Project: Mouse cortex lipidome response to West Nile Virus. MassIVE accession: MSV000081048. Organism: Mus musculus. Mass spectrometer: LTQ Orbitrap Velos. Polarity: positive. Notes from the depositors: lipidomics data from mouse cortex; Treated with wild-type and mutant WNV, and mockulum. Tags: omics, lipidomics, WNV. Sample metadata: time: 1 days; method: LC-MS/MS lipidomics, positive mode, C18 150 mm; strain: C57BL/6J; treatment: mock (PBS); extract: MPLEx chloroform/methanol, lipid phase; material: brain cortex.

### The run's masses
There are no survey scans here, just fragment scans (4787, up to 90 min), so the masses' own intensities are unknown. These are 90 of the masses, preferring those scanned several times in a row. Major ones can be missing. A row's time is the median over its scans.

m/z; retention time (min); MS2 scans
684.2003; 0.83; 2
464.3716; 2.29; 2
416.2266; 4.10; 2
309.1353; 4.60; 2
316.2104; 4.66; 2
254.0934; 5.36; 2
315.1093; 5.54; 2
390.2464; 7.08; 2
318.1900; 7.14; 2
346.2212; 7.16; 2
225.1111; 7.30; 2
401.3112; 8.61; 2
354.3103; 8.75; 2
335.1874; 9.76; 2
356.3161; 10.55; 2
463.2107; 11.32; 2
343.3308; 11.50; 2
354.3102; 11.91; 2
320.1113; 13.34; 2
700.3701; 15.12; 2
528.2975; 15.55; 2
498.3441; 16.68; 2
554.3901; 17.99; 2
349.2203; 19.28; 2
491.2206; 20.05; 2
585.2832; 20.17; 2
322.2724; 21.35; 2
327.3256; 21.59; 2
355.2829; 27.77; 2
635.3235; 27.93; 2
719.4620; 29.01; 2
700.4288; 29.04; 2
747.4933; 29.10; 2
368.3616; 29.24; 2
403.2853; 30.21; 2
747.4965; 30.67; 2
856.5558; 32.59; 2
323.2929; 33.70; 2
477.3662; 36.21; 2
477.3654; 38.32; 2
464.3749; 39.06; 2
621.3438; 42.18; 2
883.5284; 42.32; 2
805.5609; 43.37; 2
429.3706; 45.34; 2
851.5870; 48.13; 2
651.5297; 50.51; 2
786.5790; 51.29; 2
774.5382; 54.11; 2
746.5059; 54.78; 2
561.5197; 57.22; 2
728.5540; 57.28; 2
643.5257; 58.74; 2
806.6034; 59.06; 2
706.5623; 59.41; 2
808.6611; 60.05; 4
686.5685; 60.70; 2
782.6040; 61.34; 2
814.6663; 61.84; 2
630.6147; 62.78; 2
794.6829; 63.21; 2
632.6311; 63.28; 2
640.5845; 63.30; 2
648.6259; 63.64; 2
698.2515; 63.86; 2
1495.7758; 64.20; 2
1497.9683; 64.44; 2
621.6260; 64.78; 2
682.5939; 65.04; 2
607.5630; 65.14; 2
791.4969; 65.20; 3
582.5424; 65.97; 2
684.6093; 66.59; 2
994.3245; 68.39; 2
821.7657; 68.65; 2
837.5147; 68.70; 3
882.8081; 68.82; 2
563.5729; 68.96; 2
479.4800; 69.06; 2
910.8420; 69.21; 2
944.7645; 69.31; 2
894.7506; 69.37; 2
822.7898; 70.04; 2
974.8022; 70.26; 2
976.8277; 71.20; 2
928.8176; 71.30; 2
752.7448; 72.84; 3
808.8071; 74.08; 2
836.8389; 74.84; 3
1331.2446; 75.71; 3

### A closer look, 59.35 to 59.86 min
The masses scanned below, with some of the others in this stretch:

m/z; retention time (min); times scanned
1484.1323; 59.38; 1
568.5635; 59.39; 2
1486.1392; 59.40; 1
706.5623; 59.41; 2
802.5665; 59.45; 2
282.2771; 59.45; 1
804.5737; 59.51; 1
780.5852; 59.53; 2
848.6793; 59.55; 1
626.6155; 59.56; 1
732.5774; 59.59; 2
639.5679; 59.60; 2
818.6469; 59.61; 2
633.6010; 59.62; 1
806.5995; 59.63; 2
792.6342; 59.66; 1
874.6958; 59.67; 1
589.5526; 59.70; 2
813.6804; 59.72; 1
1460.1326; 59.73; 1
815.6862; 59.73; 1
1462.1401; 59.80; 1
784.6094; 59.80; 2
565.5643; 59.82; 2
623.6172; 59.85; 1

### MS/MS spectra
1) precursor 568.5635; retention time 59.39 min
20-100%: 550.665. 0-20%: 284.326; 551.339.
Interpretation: Tentative composition C36H74NO3+. Much of the strong signal is not assigned to this ion.

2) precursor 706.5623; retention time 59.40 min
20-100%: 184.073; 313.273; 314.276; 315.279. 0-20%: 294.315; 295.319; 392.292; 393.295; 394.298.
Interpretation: Tentative composition C39H79NO7P+. The selected precursor is its M+2 isotope peak.

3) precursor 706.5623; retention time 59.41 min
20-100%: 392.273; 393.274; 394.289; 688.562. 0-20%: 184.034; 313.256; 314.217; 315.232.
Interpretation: Tentative composition C39H79NO7P+. The selected precursor is its M+2 isotope peak.

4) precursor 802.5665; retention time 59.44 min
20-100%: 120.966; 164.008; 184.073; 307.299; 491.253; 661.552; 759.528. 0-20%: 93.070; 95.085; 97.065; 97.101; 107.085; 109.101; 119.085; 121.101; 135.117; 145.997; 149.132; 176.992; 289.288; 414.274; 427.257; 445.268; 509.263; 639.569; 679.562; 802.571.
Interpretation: Tentative composition C45H82NNaO7P+.
Fragment ions:
  93.070 = C7H9+
  95.085 = C7H11+
  97.065 = C6H9O+
  97.101 = C7H13+
  107.085 = C8H11+
  109.101 = C8H13+
  121.101 = C9H13+
  135.117 = C10H15+
  145.997 = C2H6NNaO3P+
  164.008 = C2H8NNaO4P+
  176.992 = C3H7NaO5P+
  307.299 = C21H39O+
  427.257 = C21H41NaO5P+
  445.268 = C21H43NaO6P+
  491.253 = C25H41NaO6P+
  661.552 = C43H74NaO3+
  759.528 = C43H77NaO7P+
  802.571 = C45H82NNaO7P+ precursor

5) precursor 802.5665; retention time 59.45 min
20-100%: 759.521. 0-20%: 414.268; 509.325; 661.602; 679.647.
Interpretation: Tentative composition C45H82NNaO7P+. A better scan would help confirm this.

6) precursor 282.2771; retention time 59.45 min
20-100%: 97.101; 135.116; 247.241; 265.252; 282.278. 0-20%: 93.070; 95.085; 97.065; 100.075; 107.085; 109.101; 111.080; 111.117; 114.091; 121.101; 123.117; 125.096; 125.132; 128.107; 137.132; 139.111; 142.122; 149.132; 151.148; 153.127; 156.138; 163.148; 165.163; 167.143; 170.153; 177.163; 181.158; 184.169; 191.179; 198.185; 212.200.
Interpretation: A weak lead: FA 18:1 amide, C18H35NO, [M+H]+.
Fragment ions:
  93.070 = C7H9+
  95.085 = C7H11+
  97.065 = C6H9O+
  97.101 = C7H13+
  100.075 = C5H10NO+
  107.085 = C8H11+
  109.101 = C8H13+
  111.080 = C7H11O+
  111.117 = C8H15+
  114.091 = C6H12NO+
  121.101 = C9H13+
  123.117 = C9H15+
  125.096 = C8H13O+
  125.132 = C9H17+
  128.107 = C7H14NO+
  135.116 = C10H15+
  137.132 = C10H17+
  139.111 = C9H15O+
  142.122 = C8H16NO+
  149.132 = C11H17+
  151.148 = C11H19+
  153.127 = C10H17O+
  156.138 = C9H18NO+
  165.163 = C12H21+
  167.143 = C11H19O+
  170.153 = C10H20NO+
  181.158 = C12H21O+
  184.169 = C11H22NO+
  198.185 = C12H24NO+
  212.200 = C13H26NO+
  247.241 = C18H31+
  265.252 = C18H33O+
  282.278 = C18H36NO+ precursor

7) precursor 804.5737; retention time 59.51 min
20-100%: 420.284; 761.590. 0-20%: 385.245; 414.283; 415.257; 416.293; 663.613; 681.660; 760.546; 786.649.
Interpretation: Tentative composition C45H82NNaO7P+. The selected precursor is its M+2 isotope peak.

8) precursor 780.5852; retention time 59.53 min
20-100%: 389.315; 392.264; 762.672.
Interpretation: Tentative composition C45H83NO7P+.

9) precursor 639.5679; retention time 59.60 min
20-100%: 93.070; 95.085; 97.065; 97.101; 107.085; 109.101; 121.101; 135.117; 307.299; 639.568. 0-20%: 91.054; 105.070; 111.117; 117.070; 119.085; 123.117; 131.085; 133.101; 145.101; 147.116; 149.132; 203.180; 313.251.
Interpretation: Tentative composition C43H75O3+.
Fragment ions:
  91.054 = C7H7+
  93.070 = C7H9+
  95.085 = C7H11+
  97.065 = C6H9O+
  97.101 = C7H13+
  105.070 = C8H9+
  107.085 = C8H11+
  109.101 = C8H13+
  111.117 = C8H15+
  117.070 = C9H9+
  119.085 = C9H11+
  121.101 = C9H13+
  123.117 = C9H15+
  131.085 = C10H11+
  133.101 = C10H13+
  135.117 = C10H15+
  145.101 = C11H13+
  147.116 = C11H15+
  149.132 = C11H17+
  203.180 = C15H23+
  307.299 = C21H39O+
  313.251 = C22H33O+
  639.568 = C43H75O3+ precursor

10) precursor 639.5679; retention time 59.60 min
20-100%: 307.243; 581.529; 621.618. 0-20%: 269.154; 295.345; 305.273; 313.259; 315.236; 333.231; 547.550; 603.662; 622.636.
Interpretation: Tentative composition C43H75O3+.
Fragment ions:
  307.243 = C23H31+
  581.529 = C40H69O2+

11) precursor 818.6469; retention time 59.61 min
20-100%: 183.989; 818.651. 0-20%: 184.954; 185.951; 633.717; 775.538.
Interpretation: Tentative composition C47H89NNaO8+. Another ion of the same compound would help confirm this.

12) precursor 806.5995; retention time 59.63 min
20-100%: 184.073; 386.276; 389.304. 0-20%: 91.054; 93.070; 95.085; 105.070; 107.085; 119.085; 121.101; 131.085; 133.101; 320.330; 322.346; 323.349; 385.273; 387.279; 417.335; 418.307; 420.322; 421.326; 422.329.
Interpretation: Tentative composition C47H85NO7P+.
Fragment ions:
  91.054 = C7H7+
  93.070 = C7H9+
  95.085 = C7H11+
  105.070 = C8H9+
  107.085 = C8H11+
  119.085 = C9H11+
  121.101 = C9H13+
  184.073 = C5H15NO4P+
  322.346 = C22H44N+
  385.273 = C25H37O3+
  389.304 = C25H41O3+
  418.307 = C22H45NO4P+
  420.322 = C22H47NO4P+

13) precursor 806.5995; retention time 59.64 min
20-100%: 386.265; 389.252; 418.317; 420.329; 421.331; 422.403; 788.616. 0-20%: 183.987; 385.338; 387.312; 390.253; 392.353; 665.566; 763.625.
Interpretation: Tentative composition C47H85NO7P+. A better scan would help confirm this.

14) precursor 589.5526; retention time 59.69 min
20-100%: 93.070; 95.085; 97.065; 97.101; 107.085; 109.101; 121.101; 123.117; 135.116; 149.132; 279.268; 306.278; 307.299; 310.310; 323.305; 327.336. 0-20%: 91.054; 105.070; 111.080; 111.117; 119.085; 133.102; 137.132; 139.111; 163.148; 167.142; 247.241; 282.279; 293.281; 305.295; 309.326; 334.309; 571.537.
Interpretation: Tentative composition C39H73O3+.
Fragment ions:
  91.054 = C7H7+
  93.070 = C7H9+
  95.085 = C7H11+
  97.065 = C6H9O+
  97.101 = C7H13+
  105.070 = C8H9+
  107.085 = C8H11+
  109.101 = C8H13+
  111.080 = C7H11O+
  111.117 = C8H15+
  119.085 = C9H11+
  121.101 = C9H13+
  123.117 = C9H15+
  133.102 = C10H13+
  135.116 = C10H15+
  137.132 = C10H17+
  139.111 = C9H15O+
  149.132 = C11H17+
  163.148 = C12H19+
  247.241 = C18H31+
  279.268 = C19H35O+
  307.299 = C21H39O+

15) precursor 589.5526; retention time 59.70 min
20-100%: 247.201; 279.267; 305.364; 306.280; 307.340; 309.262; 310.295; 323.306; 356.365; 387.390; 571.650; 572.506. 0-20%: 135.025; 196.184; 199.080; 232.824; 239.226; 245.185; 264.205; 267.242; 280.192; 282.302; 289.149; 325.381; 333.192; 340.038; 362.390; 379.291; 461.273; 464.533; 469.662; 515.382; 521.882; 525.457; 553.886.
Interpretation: Ion formula C39H73O3+; adduct and structure open. A better scan would help confirm this. Much of the strong signal is not assigned to this ion.

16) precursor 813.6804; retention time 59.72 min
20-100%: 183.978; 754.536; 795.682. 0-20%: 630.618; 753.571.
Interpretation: Tentative composition C47H94N2O6P+. A better scan would help confirm this.

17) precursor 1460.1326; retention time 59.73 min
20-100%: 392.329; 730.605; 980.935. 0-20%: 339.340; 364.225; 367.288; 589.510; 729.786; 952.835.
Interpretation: Tentative composition C82H161N2O14P2+. Another ion of the same compound would help confirm this. Much of the strong signal is not assigned to this ion.

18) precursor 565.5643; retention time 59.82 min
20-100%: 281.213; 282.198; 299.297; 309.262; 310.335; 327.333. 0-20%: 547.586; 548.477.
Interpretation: Ion formula C36H73N2O2+; adduct and structure open. A better scan would help confirm this.

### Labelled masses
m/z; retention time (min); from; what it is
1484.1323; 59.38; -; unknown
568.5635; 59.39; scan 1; tentatively C36H74NO3+ (the spectrum may be mixed)
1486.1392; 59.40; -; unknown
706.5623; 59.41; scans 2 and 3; perhaps an isotope peak of C39H79NO7P+
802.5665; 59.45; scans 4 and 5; tentatively C45H82NNaO7P+
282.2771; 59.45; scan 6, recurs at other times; tentatively FA 18:1 amide, C18H35NO [M+H]+, usually a lab contaminant (perhaps background, or a peak's tail)
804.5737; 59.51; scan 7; perhaps an isotope peak of C45H82NNaO7P+
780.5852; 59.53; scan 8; tentatively C45H83NO7P+
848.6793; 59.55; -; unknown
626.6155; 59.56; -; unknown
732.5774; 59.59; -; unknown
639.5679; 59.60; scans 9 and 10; tentatively C43H75O3+
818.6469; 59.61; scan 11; tentatively C47H89NNaO8+
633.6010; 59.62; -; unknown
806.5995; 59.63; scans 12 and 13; tentatively C47H85NO7P+
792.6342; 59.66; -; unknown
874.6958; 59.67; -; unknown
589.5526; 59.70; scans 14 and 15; tentatively C39H73O3+
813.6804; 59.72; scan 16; tentatively C47H94N2O6P+
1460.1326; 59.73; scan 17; tentatively C82H161N2O14P2+ (the spectrum may be mixed)
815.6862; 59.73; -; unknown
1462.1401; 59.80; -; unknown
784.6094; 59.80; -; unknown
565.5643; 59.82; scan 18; probably C36H73N2O2+
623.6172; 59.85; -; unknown